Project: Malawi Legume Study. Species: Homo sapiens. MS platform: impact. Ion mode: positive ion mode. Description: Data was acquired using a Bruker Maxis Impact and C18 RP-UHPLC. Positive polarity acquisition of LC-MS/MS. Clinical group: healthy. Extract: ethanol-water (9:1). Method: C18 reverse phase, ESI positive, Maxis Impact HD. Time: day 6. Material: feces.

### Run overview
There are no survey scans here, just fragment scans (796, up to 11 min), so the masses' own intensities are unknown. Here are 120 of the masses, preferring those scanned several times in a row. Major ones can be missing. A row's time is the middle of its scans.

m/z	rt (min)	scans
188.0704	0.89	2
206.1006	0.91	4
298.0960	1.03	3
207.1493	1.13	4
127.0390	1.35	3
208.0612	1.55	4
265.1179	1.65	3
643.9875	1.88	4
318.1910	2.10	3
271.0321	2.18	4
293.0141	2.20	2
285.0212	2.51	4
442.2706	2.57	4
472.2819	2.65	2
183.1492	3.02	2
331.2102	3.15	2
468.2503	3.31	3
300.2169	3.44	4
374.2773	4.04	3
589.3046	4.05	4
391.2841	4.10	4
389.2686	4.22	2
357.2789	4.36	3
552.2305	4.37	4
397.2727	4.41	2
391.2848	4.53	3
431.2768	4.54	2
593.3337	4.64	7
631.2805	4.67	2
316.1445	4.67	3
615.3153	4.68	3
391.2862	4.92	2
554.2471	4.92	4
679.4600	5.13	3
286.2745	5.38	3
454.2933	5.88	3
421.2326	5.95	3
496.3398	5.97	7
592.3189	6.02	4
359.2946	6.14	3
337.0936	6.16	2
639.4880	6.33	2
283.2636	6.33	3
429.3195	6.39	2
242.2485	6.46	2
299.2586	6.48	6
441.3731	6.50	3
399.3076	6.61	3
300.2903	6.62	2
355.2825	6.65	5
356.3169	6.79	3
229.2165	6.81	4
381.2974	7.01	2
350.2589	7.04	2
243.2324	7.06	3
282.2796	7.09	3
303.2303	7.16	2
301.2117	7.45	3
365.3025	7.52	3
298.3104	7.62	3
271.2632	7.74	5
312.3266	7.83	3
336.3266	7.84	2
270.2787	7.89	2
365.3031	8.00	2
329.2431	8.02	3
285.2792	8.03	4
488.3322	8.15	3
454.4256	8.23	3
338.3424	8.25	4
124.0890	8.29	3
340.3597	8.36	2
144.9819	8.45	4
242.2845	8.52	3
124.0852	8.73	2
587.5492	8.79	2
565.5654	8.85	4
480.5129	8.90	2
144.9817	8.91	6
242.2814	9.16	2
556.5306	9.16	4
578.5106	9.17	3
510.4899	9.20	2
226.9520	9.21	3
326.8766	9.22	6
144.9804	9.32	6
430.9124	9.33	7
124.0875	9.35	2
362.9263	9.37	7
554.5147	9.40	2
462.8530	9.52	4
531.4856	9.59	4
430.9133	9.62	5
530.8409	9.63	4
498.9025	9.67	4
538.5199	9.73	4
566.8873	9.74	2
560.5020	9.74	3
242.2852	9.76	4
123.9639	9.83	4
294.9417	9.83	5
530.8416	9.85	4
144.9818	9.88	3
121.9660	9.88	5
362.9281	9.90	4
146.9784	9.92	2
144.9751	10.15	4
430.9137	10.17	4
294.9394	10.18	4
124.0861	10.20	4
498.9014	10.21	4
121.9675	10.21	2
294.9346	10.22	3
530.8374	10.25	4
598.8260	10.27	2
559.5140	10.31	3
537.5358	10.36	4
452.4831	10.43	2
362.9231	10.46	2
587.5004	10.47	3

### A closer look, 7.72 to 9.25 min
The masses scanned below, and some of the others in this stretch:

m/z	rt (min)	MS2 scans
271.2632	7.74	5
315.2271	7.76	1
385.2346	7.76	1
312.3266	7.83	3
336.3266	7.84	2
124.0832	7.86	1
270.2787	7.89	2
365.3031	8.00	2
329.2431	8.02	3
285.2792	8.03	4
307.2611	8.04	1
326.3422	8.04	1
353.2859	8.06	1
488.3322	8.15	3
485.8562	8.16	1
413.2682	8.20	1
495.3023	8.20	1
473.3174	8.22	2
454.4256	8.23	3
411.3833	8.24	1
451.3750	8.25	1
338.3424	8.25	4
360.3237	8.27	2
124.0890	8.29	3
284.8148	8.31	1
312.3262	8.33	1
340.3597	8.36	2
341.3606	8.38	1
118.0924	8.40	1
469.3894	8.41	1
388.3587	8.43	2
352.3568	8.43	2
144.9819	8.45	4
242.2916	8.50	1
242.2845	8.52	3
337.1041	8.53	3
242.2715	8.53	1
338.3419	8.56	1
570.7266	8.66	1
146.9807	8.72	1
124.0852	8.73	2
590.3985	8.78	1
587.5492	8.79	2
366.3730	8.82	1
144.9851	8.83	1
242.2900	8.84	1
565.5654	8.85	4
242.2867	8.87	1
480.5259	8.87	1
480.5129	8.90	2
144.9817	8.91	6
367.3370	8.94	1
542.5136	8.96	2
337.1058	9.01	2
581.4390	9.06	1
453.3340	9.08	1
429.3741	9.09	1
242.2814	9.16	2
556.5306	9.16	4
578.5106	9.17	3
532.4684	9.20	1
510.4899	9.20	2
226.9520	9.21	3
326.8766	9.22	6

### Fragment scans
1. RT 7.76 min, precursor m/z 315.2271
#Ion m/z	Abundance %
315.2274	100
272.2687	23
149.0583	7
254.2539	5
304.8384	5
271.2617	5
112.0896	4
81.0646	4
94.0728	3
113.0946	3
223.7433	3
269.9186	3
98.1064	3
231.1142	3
No formula scored well. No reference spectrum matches.

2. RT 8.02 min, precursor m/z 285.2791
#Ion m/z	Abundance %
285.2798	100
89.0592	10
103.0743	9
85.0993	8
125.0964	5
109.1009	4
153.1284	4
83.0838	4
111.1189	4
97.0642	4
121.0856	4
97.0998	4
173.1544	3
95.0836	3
The ion is C18H37O2+.

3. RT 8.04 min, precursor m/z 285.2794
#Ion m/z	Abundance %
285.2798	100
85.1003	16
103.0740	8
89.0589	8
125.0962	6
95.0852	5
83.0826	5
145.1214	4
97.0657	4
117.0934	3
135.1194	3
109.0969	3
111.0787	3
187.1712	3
The ion is C18H37O2+.

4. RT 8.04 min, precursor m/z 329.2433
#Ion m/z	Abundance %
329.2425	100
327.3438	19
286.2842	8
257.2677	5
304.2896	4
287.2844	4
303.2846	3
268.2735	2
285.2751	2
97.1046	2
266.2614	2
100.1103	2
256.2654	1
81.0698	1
Fragments with one fitting formula: 81.0698 C6H9+. No formula scored well. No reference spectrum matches.

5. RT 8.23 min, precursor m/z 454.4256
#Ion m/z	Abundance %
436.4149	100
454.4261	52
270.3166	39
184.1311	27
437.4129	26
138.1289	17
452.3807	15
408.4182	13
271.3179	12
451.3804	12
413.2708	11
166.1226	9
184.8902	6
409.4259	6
[M+H]+ of C28H55NO3; a weak lead is 10-(octadecylamino)-10-oxodecanoic acid, CCCCCCCCCCCCCCCCCCNC(=O)CCCCCCCCC(=O)O or something close to it. Estimated probability 0.63. Class: Fatty Acyls.
Fragment ions:
  m/z 138.1289 C9H16N+
  m/z 166.1226 C10H16NO+
  m/z 270.3166 C18H40N+
  m/z 408.4182 C27H54NO+ (loss of CH2O2)
  m/z 436.4149 C28H54NO2+ (loss of H2O)
  m/z 454.4261 precursor

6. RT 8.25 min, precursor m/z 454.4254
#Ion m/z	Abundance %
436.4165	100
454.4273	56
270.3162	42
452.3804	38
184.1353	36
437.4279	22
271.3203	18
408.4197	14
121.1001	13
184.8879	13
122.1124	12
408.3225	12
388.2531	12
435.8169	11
The ion is C28H56NO3+.

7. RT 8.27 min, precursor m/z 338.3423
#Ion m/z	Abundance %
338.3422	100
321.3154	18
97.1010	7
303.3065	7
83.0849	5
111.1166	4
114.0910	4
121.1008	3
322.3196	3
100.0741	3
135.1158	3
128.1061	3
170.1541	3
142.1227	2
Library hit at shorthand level: FA 22:1 amide | C22H43NO | [M+H]+.
Fragment ions:
  m/z 83.0849 C6H11+
  m/z 97.1010 C7H13+
  m/z 111.1166 C8H15+
  m/z 114.0910 C6H12NO+
  m/z 121.1008 C9H13+
  m/z 128.1061 C7H14NO+
  m/z 135.1158 C10H15+
  m/z 142.1227 C8H16NO+
  m/z 170.1541 C10H20NO+
  m/z 303.3065 C22H39+ (loss of H2O + NH3)
  m/z 321.3154 C22H41O+ (loss of NH3)
  m/z 338.3422 precursor

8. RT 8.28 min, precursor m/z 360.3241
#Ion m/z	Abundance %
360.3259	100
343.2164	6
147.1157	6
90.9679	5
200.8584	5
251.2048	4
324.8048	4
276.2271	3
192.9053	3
Comes out with scan 7, and together they fit one molecule, C22H43NO, as [M+H]+ there and [M+Na]+ here. The ion is then C22H43NNaO+.

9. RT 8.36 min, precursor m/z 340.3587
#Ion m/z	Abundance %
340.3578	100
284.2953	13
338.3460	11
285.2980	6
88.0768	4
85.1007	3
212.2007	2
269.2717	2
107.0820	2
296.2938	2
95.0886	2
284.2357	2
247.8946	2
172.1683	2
The ion is C22H46NO+.

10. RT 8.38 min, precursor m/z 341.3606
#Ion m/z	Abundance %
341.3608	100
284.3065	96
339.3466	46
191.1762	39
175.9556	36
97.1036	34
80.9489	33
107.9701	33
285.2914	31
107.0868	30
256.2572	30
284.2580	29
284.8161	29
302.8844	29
Best ion formula, uncertain: C22H46NO+. What was isolated is the M+1 isotope of that ion.

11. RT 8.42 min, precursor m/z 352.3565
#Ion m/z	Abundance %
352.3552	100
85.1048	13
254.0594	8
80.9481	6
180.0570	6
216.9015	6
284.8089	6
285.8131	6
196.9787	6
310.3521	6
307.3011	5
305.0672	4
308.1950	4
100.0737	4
Best ion formula, uncertain: C23H46NO+. This scan alone may not settle the call.

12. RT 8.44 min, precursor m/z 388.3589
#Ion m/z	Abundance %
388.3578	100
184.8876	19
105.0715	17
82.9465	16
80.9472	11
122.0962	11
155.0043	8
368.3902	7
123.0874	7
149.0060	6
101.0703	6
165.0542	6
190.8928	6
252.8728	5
Fragments with one fitting formula: 122.0962 C8H12N+, 101.0703 C4H9N2O+. No formula scored well. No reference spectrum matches.

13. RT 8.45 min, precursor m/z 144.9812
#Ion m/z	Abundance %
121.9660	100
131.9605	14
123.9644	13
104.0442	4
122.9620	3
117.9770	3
Likely inorganic or metal-containing ion. Estimated probability 0.80.

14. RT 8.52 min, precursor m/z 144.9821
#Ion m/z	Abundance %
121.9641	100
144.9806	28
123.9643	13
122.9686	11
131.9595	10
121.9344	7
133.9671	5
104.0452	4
Likely inorganic or metal-containing ion. Estimated probability 0.80.

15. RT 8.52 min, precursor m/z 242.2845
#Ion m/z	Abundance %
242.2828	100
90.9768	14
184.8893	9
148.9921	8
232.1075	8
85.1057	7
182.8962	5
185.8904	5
Best ion formula, uncertain: C16H36N+.

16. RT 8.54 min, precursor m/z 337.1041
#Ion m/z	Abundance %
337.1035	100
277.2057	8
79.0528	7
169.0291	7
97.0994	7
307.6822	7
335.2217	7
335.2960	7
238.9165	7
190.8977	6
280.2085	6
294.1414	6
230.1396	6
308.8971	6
Best ion formula, uncertain: C18H18NaO5+. This scan alone may not settle the call.

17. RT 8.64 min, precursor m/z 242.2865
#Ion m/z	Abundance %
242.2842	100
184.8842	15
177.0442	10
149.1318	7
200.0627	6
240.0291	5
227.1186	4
The ion is C16H36N+. This scan alone may not settle the call.

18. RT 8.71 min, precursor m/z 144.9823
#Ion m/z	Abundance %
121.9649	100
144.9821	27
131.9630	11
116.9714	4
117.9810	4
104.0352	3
Likely inorganic or metal-containing ion. Estimated probability 0.80.

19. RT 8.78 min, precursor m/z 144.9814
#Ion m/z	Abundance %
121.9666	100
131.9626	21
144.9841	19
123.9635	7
Likely inorganic or metal-containing ion. Estimated probability 0.80.

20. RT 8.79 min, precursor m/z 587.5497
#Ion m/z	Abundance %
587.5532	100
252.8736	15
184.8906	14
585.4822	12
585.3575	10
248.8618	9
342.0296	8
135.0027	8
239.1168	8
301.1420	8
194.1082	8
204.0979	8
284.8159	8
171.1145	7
Best ion formula, uncertain: C36H72N2NaO2+. This ion alone may not settle the call.

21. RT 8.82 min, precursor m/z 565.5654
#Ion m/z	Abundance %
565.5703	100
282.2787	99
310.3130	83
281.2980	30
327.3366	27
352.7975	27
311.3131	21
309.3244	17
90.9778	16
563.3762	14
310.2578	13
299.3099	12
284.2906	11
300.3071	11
Best ion formula, uncertain: C36H73N2O2+. Estimated probability 0.59.
Chance of each structure for C36H72N2O2 [M+H]+:
  31% N-[2-(hexadecanoylamino)ethyl]octadecanamide, CCCCCCCCCCCCCCCCCC(=O)NCCNC(=O)CCCCCCCCCCCCCCC
  8% N-[4-(hexadecanoylamino)butyl]hexadecanamide, CCCCCCCCCCCCCCCC(=O)NCCCCNC(=O)CCCCCCCCCCCCCCC
  61% something else
Fragment ions:
  m/z 282.2787 C18H36NO+
  m/z 309.3244 C20H41N2+
  m/z 310.3130 C20H40NO+
  m/z 327.3366 C20H43N2O+
  m/z 565.5703 precursor

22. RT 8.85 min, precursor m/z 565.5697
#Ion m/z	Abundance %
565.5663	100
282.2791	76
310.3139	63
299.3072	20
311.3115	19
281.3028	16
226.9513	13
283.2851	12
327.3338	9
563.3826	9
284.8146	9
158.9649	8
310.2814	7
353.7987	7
The ion is C36H73N2O2+. This scan alone may not settle the call.

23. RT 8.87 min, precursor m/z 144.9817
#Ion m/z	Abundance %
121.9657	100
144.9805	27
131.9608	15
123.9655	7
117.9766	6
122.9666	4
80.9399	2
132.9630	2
Likely inorganic or metal-containing ion. Estimated probability 0.80.

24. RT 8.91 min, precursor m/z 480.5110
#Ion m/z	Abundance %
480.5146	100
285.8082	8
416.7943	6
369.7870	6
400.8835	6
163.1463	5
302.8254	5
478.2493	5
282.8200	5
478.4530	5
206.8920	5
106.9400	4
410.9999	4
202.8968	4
Best ion formula, uncertain: C32H66NO+. This scan alone may not settle the call.

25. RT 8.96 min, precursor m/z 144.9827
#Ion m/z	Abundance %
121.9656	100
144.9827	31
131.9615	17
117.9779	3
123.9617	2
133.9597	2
Likely inorganic or metal-containing ion. Estimated probability 0.80.

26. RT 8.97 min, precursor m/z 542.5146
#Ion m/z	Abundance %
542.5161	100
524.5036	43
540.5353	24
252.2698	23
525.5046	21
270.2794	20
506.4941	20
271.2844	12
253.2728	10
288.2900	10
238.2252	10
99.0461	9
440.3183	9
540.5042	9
Likely formula C33H67NO4 ([M+H]+, ion C33H68NO4+).

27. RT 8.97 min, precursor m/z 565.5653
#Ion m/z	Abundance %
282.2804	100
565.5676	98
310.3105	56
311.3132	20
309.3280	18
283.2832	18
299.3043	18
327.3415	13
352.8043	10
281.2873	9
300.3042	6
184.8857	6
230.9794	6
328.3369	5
[M+H]+ of C36H72N2O2; a weak lead is N-[2-(hexadecanoylamino)ethyl]octadecanamide, CCCCCCCCCCCCCCCCCC(=O)NCCNC(=O)CCCCCCCCCCCCCCC or something close to it. This scan alone may not settle the call. Estimated probability 0.68.
Fragment ions:
  m/z 282.2804 C18H36NO+
  m/z 299.3043 C18H39N2O+
  m/z 309.3280 C20H41N2+
  m/z 310.3105 C20H40NO+
  m/z 565.5676 precursor

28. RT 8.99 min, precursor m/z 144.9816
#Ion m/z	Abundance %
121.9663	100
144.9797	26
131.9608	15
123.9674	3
Likely inorganic or metal-containing ion. Estimated probability 0.80.

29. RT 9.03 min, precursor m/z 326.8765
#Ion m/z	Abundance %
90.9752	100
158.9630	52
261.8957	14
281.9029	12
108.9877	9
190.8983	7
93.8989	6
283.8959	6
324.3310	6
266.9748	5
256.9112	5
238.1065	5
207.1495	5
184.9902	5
Likely inorganic or metal-containing ion. Estimated probability 0.80.

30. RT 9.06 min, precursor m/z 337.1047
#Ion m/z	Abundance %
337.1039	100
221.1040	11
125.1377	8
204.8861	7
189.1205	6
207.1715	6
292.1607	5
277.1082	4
Best ion formula, uncertain: C18H18NaO5+. This scan alone may not settle the call.

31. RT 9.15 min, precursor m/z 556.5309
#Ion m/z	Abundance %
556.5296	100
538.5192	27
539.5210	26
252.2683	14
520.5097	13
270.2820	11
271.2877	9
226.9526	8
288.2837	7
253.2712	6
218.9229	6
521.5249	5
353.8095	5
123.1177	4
Likely formula C34H69NO4 ([M+H]+, ion C34H70NO4+).

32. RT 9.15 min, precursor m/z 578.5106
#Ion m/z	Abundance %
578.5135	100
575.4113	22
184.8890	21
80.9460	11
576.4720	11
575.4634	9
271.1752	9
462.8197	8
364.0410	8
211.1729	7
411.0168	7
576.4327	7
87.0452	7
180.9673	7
Elutes with scan 31, and together they fit one molecule, C34H69NO4, as [M+H]+ there and [M+Na]+ here. The ion is then C34H69NNaO4+.

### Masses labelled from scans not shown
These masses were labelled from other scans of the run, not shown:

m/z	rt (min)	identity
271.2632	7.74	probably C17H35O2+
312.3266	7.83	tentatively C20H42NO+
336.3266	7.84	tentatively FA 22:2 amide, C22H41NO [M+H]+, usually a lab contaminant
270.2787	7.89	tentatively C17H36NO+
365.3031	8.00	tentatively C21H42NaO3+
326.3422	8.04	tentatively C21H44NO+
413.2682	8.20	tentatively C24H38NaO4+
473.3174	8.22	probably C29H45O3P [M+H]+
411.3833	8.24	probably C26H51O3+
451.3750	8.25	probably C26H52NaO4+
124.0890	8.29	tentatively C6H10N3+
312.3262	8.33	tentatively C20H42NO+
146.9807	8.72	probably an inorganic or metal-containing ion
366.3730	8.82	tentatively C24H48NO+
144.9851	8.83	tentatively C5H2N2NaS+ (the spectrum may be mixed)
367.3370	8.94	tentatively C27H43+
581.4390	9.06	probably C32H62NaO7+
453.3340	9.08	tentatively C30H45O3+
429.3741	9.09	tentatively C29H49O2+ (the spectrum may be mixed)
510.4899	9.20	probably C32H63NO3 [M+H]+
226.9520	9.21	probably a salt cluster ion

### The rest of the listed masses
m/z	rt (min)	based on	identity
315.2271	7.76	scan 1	not assigned
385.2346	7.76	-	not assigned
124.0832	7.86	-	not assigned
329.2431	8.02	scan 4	not assigned
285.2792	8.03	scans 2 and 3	probably C18H37O2+
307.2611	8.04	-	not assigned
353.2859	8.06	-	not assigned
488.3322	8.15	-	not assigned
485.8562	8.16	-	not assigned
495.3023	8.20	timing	probably [M+Na]+ of the molecule that gives 473.3174 (C29H45O3P)
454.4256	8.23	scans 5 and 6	tentatively 10-(octadecylamino)-10-oxodecanoic acid or an isomer, C28H55NO3 [M+H]+, usually a lab contaminant
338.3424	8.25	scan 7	putatively FA 22:1 amide, C22H43NO [M+H]+, usually a lab contaminant
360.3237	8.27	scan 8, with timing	probably [M+Na]+ of the molecule that gives 338.3424 (putatively FA 22:1 amide), usually a lab contaminant
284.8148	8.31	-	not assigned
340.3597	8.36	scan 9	probably C22H46NO+
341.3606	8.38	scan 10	perhaps an isotope peak of C22H46NO+
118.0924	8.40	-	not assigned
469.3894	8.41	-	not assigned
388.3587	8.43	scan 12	not assigned
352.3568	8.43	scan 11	tentatively C23H46NO+
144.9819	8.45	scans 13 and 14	probably an inorganic or metal-containing ion
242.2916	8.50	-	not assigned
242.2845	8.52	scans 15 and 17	tentatively C16H36N+
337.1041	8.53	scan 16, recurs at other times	tentatively C18H18NaO5+ (perhaps background, or a peak's tail)
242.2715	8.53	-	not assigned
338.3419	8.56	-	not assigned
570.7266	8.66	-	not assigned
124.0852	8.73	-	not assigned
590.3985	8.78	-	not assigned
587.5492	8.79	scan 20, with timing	probably [M+Na]+ of the molecule that gives 565.5654 (tentatively N-[2-(hexadecanoylamino)ethyl]octadecanamide or an isomer), usually a lab contaminant
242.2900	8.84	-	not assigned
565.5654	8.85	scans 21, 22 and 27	tentatively N-[2-(hexadecanoylamino)ethyl]octadecanamide or an isomer, C36H72N2O2 [M+H]+, usually a lab contaminant
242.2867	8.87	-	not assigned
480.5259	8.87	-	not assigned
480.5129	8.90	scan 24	tentatively C32H66NO+
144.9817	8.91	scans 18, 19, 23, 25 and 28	probably an inorganic or metal-containing ion
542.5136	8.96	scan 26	probably C33H67NO4 [M+H]+
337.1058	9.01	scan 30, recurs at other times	tentatively C18H18NaO5+ (perhaps background, or a peak's tail)
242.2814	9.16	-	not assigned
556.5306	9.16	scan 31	probably C34H69NO4 [M+H]+
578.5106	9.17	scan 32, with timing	probably [M+Na]+ of the molecule that gives 556.5306 (C34H69NO4)
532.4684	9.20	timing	probably [M+Na]+ of the molecule that gives 510.4899 (C32H63NO3)
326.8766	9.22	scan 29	probably an inorganic or metal-containing ion

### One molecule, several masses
- At 8.22 min, 2 masses probably come from one molecule, C29H45O3P: 473.3174 [M+H]+ and 495.3023 [M+Na]+.
- At 8.25 min, 2 masses probably come from one molecule, putatively FA 22:1 amide (C22H43NO), usually a lab contaminant: 338.3424 [M+H]+ and 360.3237 [M+Na]+.
- At 8.85 min, 2 masses probably come from one molecule, tentatively N-[2-(hexadecanoylamino)ethyl]octadecanamide or an isomer (C36H72N2O2), usually a lab contaminant: 565.5654 [M+H]+ and 587.5492 [M+Na]+.
- At 9.16 min, 2 masses probably come from one molecule, C34H69NO4: 556.5306 [M+H]+ and 578.5106 [M+Na]+.
- At 9.20 min, 2 masses probably come from one molecule, C32H63NO3: 510.4899 [M+H]+ and 532.4684 [M+Na]+.